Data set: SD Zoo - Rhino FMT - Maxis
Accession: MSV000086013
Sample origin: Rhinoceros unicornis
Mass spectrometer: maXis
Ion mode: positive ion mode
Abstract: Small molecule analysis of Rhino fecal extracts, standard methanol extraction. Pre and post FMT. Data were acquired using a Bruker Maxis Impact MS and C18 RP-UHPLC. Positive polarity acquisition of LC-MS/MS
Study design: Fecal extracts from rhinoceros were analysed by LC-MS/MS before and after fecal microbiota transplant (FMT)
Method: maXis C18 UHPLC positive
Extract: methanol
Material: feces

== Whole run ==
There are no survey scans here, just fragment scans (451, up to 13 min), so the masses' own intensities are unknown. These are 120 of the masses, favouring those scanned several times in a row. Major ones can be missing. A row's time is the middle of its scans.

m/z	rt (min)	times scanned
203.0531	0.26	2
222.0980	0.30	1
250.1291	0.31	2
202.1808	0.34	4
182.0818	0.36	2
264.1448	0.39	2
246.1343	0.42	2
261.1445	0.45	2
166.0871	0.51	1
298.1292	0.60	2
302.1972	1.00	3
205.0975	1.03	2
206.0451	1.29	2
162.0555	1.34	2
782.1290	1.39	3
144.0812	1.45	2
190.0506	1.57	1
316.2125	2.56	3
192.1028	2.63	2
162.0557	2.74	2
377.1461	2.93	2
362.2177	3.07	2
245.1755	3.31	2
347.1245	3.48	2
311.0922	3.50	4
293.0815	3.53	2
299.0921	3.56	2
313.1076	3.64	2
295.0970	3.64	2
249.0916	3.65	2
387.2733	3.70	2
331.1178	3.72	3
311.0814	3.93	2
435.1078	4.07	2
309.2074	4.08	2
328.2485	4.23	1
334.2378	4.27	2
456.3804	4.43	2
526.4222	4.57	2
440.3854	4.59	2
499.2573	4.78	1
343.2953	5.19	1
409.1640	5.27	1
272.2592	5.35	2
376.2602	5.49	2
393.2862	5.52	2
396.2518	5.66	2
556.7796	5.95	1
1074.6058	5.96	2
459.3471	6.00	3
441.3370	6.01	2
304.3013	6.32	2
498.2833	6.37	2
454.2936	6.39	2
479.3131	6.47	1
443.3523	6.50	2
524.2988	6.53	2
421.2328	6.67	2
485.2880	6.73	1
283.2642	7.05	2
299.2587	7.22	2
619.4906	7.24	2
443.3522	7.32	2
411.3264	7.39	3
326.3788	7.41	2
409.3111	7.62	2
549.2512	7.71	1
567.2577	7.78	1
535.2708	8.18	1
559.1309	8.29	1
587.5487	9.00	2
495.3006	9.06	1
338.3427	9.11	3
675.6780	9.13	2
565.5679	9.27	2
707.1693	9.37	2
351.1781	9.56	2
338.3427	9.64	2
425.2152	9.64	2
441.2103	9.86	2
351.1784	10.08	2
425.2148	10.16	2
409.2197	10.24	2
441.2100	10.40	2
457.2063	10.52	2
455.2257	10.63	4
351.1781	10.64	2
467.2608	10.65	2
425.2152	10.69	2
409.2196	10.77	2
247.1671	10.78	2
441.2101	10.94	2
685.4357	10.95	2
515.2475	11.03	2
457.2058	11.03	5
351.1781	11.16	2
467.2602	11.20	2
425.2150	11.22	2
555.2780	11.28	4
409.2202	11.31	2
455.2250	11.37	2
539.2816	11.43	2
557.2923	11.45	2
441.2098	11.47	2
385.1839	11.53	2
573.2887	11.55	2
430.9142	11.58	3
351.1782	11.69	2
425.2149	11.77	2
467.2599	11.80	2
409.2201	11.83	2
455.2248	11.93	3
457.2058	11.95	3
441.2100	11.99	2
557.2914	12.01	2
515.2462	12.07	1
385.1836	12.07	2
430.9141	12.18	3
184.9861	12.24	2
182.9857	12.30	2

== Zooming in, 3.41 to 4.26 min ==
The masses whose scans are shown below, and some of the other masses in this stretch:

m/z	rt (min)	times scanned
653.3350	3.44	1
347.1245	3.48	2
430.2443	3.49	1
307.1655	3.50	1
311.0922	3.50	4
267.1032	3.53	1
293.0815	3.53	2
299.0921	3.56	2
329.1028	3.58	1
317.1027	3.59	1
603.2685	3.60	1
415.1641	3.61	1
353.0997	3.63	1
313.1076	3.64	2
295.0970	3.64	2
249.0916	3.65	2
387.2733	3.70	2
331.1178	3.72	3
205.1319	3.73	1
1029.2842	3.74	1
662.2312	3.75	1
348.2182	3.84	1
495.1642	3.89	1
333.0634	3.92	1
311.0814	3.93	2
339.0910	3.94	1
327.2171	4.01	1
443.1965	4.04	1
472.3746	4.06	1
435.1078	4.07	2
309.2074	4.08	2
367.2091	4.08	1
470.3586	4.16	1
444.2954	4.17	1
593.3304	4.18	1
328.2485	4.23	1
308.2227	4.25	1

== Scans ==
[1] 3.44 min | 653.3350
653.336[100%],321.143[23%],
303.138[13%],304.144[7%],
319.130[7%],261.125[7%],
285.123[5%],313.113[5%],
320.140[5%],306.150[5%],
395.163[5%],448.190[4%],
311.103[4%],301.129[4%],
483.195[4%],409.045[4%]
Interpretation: Ion formula probably C28H54NaO15+. This ion alone may not settle the call.

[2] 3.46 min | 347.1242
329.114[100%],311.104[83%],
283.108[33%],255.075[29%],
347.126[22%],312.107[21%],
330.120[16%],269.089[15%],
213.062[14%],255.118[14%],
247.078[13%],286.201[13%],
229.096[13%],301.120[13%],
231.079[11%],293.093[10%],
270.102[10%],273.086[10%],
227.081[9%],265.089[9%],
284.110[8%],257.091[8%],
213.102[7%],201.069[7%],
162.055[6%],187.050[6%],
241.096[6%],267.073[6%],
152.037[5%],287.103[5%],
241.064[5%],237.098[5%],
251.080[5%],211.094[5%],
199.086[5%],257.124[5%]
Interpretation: C17H19N2O6+; most likely C17H18N2O6 as [M+H]+. No structure assigned. Confidence 0.85.
Chance of each structure for C17H18N2O6 [M+H]+:
- 0.20 O=Cc1cc(CCC(=O)O)c(Cc2[nH]c(C=O)cc2CCC(=O)O)[nH]1
- 0.80 other
Peaks:
- 162.055: C9H8NO2+
- 201.069: C11H9N2O2+
- 213.102: C13H13N2O+
- 229.096: C10H15NO5+•
- 231.079: C12H11N2O3+
- 241.064: C13H9N2O3+
- 255.075: C11H13NO6+•
- 283.108: C16H15N2O3+ (CH2O2 + H2O lost)
- 287.103: C15H15N2O4+ (C2H4O2 lost)
- 293.093: C17H13N2O3+ (3 H2O lost)
- 301.120: C16H17N2O4+ (CH2O2 lost)
- 311.104: C17H15N2O4+ (2 H2O lost)
- 329.114: C17H17N2O5+ (H2O lost)
- 347.126: precursor

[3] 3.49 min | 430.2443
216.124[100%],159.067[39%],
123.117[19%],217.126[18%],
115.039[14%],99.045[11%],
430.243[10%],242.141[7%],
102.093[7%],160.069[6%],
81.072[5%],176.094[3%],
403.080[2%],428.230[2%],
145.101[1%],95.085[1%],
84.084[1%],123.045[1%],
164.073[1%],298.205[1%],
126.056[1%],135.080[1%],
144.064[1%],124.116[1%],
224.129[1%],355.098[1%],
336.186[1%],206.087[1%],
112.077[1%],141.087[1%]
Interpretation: [M+H]+ of C21H35NO8, probably COC(=O)CCC(=O)OCCN1C(C)(C)CC(OC(=O)CCC(=O)OC)CC1(C)C. Confidence 0.78. Class: Carboxylic acids and derivatives.
Chance of each structure for C21H35NO8 [M+H]+:
- 0.78 COC(=O)CCC(=O)OCCN1C(C)(C)CC(OC(=O)CCC(=O)OC)CC1(C)C
- 0.22 other
Peaks:
- 81.072: C6H9+
- 99.045: C5H7O2+
- 115.039: C5H7O3+
- 123.117: C9H15+
- 159.067: C7H11O4+
- 216.124: C10H18NO4+
- 242.141: C12H20NO4+
- 430.243: precursor

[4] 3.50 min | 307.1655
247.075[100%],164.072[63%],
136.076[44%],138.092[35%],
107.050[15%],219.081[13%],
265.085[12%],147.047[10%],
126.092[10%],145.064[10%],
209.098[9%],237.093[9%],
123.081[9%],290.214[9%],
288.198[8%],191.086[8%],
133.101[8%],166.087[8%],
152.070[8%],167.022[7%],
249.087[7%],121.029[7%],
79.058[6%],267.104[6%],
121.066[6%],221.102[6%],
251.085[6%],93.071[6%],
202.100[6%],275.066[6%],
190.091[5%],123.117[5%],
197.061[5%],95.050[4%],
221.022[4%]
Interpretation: Composition C16H23N2O4+; not identified further. This scan alone may not settle the call. Confidence 0.96.
Peaks:
- 93.071: C7H9+
- 95.050: C6H7O+
- 107.050: C7H7O+
- 121.029: C7H5O2+
- 121.066: C8H9O+
- 123.081: C8H11O+
- 123.117: C9H15+
- 126.092: C7H12NO+
- 133.101: C10H13+
- 136.076: C8H10NO+
- 138.092: C8H12NO+
- 164.072: C9H10NO2+
- 166.087: C9H12NO2+
- 191.086: C15H11+
- 197.061: C13H9O2+
- 209.098: C15H13O+

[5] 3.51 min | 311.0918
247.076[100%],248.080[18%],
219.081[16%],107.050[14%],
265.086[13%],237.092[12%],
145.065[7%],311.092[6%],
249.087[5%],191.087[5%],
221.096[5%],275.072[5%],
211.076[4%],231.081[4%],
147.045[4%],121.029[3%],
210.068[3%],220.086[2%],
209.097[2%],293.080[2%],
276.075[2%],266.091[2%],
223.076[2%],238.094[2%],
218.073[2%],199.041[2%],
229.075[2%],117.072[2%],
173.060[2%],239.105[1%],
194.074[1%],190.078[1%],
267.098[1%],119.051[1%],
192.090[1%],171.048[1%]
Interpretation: C18H15O5+; most likely C18H14O5 as [M+H]+. No structure assigned. Confidence 0.88.
Peaks:
- 107.050: C7H7O+
- 145.065: C10H9O+
- 191.087: C15H11+
- 211.076: C14H11O2+
- 219.081: C16H11O+ (C2H4O4 lost)
- 221.096: C16H13O+ (C2H2O4 lost)
- 237.092: C16H13O2+ (C2H2O3 lost)
- 247.076: C17H11O2+ (CH2O2 + H2O lost)
- 265.086: C17H13O3+ (CH2O2 lost)
- 275.072: C18H11O3+ (2 H2O lost)
- 311.092: precursor

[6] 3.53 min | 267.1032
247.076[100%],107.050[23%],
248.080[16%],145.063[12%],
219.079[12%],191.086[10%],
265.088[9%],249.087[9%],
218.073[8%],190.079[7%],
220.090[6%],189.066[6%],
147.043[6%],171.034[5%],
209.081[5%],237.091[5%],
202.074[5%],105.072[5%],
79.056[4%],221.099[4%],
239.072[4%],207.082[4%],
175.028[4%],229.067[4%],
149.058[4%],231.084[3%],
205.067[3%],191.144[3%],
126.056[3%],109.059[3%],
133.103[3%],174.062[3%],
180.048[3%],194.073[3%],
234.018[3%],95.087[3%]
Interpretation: Composition C17H15O3+; not identified further. Possibly formed in the source.

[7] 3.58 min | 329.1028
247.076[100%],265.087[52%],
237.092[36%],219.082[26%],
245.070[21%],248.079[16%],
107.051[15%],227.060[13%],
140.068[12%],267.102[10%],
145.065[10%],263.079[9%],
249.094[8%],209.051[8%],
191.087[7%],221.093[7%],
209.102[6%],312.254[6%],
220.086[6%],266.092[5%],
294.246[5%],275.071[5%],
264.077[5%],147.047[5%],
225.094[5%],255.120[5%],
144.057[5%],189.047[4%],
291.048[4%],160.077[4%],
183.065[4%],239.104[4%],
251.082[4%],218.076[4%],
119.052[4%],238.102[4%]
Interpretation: C18H17O6+; most likely C18H16O6 as [M+H]+. No structure assigned. Confidence 0.86.
Peaks:
- 107.051: C7H7O+
- 145.065: C10H9O+
- 191.087: C15H11+
- 219.082: C16H11O+
- 225.094: C15H13O2+
- 237.092: C16H13O2+ (C2H4O4 lost)
- 247.076: C17H11O2+
- 249.094: C17H13O2+ (CH4O4 lost)
- 265.087: C17H13O3+ (CH2O2 + H2O lost)
- 267.102: C17H15O3+ (CH2O3 lost)
- 275.071: C18H11O3+ (3 H2O lost)

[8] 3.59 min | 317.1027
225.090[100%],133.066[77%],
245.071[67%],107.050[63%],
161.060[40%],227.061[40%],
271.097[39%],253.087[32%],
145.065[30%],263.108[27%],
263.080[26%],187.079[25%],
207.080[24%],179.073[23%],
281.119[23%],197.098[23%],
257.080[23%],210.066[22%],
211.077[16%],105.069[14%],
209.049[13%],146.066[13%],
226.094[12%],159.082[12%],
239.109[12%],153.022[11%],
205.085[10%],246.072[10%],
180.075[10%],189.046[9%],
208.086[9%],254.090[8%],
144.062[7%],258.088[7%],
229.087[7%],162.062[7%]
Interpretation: Composition C17H17O6+; not identified further. This scan alone may not settle the call.

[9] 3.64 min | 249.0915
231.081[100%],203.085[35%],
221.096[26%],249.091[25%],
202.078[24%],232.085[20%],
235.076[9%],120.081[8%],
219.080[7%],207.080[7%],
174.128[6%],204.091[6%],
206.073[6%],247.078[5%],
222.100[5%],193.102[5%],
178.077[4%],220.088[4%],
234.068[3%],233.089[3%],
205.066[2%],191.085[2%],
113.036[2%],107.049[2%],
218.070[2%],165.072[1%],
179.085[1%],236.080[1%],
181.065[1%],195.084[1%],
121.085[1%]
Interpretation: C17H13O2+; most likely C17H12O2 as [M+H]+. No structure assigned. Confidence 0.86.
Chance of each structure for C17H12O2 [M+H]+:
- 0.08 3,3'-spirobi[indene]-4,4'-diol, Oc1cccc2c1C1(C=C2)C=Cc2cccc(O)c21
- 0.06 10,12-dihydrobenzo[b]xanthen-9-one, O=C1C=Cc2cc3c(cc2C1)Cc1ccccc1O3
- 0.86 other
Peaks:
- 193.102: C15H13+ (C2O2 lost)
- 202.078: C16H10+•
- 203.085: C16H11+ (CH2O2 lost)
- 221.096: C16H13O+ (CO lost)
- 231.081: C17H11O+ (H2O lost)
- 235.076: C16H11O2+ (CH2 lost)
- 249.091: precursor

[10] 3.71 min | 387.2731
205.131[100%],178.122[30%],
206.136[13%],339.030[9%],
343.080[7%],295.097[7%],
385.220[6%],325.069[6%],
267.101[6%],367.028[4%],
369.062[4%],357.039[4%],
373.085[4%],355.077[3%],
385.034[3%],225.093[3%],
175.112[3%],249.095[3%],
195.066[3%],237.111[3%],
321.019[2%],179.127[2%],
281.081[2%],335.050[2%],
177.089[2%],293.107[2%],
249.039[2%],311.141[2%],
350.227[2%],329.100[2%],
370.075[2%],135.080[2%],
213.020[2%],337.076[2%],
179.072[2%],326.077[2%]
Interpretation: Ion formula probably C20H36N4NaO2+. This scan alone may not settle the call. Confidence 0.76.
Peaks:
- 205.131: C10H18N2NaO+

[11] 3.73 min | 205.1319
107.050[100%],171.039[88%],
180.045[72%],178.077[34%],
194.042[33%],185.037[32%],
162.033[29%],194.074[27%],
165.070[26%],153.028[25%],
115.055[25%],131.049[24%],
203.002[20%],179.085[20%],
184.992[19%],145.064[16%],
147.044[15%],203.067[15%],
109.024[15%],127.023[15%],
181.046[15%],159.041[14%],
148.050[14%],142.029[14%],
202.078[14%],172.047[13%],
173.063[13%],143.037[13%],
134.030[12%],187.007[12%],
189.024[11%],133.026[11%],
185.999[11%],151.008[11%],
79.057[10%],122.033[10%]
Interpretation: Ion formula probably C10H18N2NaO+. This ion alone may not settle the call. Much of the strong signal is not assigned to this ion.

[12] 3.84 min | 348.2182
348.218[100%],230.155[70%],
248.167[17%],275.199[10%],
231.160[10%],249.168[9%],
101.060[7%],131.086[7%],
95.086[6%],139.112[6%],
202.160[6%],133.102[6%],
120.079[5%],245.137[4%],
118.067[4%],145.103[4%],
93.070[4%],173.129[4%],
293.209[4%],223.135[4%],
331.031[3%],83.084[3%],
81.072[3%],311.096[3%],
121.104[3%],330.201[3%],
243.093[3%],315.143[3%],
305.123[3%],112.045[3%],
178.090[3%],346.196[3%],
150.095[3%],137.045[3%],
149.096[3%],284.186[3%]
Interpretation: Composition C20H30NO4+; not identified further. This scan alone may not settle the call. Confidence 0.93.
Peaks:
- 81.072: C6H9+
- 93.070: C7H9+
- 95.086: C7H11+
- 101.060: C5H9O2+
- 118.067: C8H8N+
- 131.086: C10H11+
- 133.102: C10H13+
- 139.112: C9H15O+
- 145.103: C11H13+
- 202.160: C14H20N+
- 223.135: C13H19O3+
- 230.155: C15H20NO+
- 248.167: C15H22NO2+
- 284.186: C15H26NO4+ (C5H4 lost)
- 348.218: precursor

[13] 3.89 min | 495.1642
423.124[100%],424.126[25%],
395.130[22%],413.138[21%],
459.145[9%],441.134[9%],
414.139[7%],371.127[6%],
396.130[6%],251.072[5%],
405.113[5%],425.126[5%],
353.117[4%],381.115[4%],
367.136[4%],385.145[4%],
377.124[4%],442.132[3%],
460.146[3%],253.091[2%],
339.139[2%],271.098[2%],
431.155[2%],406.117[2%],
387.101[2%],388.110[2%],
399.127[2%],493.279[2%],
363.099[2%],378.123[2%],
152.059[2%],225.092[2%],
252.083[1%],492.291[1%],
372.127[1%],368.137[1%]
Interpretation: Ion formula probably C27H27O9+. Confidence 0.52.
Peaks:
- 251.072: C16H11O3+
- 353.117: C24H17O3+
- 367.136: C25H19O3+
- 381.115: C25H17O4+
- 385.145: C25H21O4+
- 395.130: C26H19O4+
- 405.113: C27H17O4+
- 413.138: C26H21O5+
- 423.124: C27H19O5+
- 441.134: C27H21O6+ (3 H2O lost)
- 459.145: C27H23O7+ (2 H2O lost)

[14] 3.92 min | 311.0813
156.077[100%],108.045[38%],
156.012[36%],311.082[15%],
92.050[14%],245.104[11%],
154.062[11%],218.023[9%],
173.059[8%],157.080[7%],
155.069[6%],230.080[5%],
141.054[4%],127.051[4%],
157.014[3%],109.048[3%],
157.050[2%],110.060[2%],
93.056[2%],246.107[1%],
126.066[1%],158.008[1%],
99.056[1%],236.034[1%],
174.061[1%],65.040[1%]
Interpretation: [M+H]+ of C12H14N4O4S, probably Sulfadimethoxine, COc1cc(NS(=O)(=O)c2ccc(N)cc2)nc(OC)n1. Confidence 0.79. Class: Benzene and substituted derivatives.
Chance of each structure for C12H14N4O4S [M+H]+:
- 0.79 Sulfadimethoxine, COc1cc(NS(=O)(=O)c2ccc(N)cc2)nc(OC)n1
- 0.09 sulphamoprine, COc1cc(OC)nc(NS(=O)(=O)c2ccc(N)cc2)n1
- 0.05 Sulfadoxine, COc1ncnc(NS(=O)(=O)c2ccc(N)cc2)c1OC
- 0.07 other
Peaks:
- 92.050: C6H6N+
- 108.045: C6H6NO+
- 154.062: C6H8N3O2+
- 156.012: C6H6NO2S+
- 156.077: C6H10N3O2+
- 218.023: C6H8N3O4S+ (C6H7N lost)
- 245.104: C12H13N4O2+ (H2O2S lost)
- 311.082: precursor

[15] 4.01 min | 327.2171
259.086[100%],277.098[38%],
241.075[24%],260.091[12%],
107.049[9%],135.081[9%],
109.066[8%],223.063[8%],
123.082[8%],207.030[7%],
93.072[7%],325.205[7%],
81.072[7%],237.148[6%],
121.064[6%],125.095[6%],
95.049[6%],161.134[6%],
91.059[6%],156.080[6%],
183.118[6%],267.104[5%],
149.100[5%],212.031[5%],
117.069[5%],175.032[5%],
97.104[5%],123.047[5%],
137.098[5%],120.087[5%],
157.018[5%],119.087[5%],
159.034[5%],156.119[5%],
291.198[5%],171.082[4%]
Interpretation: Ion formula probably C18H31O5+. Much of the strong signal is not assigned to this ion.

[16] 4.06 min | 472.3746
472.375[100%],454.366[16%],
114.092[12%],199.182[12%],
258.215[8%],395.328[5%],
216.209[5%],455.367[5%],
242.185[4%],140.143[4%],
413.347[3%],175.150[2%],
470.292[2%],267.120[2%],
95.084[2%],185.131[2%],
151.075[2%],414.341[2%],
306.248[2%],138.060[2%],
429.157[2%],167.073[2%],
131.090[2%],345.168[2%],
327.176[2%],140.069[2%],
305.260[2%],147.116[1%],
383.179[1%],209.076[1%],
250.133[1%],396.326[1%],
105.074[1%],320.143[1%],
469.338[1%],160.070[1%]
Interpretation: C25H50N3O5+; most likely C25H49N3O5 as [M+H]+. No structure assigned. This scan alone may not settle the call. Confidence 0.76.
Peaks:
- 114.092: C6H12NO+
- 140.143: C9H18N+
- 151.075: C9H11O2+
- 167.073: C12H9N+•
- 175.150: C13H19+
- 199.182: C11H23N2O+
- 216.209: C11H26N3O+
- 395.328: C23H43N2O3+ (C2H7NO2 lost)
- 396.326: C22H42N3O3+ (C3H8O2 lost)
- 454.366: C25H48N3O4+ (H2O lost)
- 472.375: precursor

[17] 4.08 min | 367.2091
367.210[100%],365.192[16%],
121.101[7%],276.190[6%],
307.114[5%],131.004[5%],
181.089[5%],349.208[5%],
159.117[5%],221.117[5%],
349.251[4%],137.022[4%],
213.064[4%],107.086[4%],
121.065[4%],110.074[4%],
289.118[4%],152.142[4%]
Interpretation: Ion formula probably C18H32NaO6+. This scan alone may not settle the call.

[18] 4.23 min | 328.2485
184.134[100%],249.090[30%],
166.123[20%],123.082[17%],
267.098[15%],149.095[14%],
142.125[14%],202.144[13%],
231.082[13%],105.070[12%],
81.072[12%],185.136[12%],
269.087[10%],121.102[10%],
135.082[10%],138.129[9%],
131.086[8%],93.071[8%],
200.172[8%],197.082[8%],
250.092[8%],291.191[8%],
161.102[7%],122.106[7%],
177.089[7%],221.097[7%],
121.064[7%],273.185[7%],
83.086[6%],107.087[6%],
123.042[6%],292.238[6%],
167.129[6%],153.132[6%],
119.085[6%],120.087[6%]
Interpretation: Ion formula probably C18H34NO4+. Confidence 0.71.
Peaks:
- 83.086: C6H11+
- 93.071: C7H9+
- 105.070: C8H9+
- 107.087: C8H11+
- 119.085: C9H11+
- 121.102: C9H13+
- 123.082: C8H11O+
- 131.086: C10H11+
- 135.082: C9H11O+
- 166.123: C10H16NO+
- 184.134: C10H18NO2+
- 202.144: C10H20NO3+

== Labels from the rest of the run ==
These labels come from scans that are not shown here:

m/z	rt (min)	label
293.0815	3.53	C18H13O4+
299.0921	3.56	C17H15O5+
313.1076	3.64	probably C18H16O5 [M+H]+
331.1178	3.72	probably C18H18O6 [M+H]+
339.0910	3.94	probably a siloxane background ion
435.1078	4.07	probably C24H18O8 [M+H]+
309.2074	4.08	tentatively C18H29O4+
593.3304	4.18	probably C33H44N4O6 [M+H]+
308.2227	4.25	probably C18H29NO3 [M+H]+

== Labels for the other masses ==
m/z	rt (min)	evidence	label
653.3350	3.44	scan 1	tentatively C28H54NaO15+
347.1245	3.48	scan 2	probably C17H18N2O6 [M+H]+
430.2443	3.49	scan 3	likely COC(=O)CCC(=O)OCCN1C(C)(C)CC(OC(=O)CCC(=O)OC)CC1(C)C, C21H35NO8 [M+H]+, usually a lab contaminant
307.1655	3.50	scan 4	probably C16H23N2O4+
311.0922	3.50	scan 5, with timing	probably [M+H-H2O]+ of the molecule that gives 329.1028 (C18H16O6)
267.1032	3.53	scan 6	probably C17H15O3+
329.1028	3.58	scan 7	probably C18H16O6 [M+H]+
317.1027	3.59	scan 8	probably C17H17O6+
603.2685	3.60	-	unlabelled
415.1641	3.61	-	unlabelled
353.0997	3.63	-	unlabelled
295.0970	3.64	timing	probably [M+H-H2O]+ of the molecule that gives 313.1076 (C18H16O5)
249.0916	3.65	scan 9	probably C17H12O2 [M+H]+
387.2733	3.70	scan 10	tentatively C20H36N4NaO2+
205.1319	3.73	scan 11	tentatively C10H18N2NaO+ (the spectrum may be mixed)
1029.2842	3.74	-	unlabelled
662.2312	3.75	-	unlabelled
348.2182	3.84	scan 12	probably C20H30NO4+
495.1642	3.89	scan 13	tentatively C27H27O9+
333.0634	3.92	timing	probably [M+Na]+ of the molecule that gives 311.0814 (likely Sulfadimethoxine), often an added standard
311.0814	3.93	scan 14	likely Sulfadimethoxine, C12H14N4O4S [M+H]+, often an added standard
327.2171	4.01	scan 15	tentatively C18H31O5+ (the spectrum may be mixed)
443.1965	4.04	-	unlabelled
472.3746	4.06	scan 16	probably C25H49N3O5 [M+H]+
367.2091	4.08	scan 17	tentatively C18H32NaO6+
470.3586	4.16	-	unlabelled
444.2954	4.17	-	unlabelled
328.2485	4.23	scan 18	tentatively C18H34NO4+

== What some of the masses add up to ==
- At 3.58 min, 2 masses probably come from one molecule, C18H16O6: 329.1028 [M+H]+ and 311.0922 [M+H-H2O]+.
- At 3.64 min, 2 masses probably come from one molecule, C18H16O5: 313.1076 [M+H]+ and 295.0970 [M+H-H2O]+.
- At 3.93 min, 2 masses probably come from one molecule, likely Sulfadimethoxine (C12H14N4O4S), often an added standard: 311.0814 [M+H]+ and 333.0634 [M+Na]+.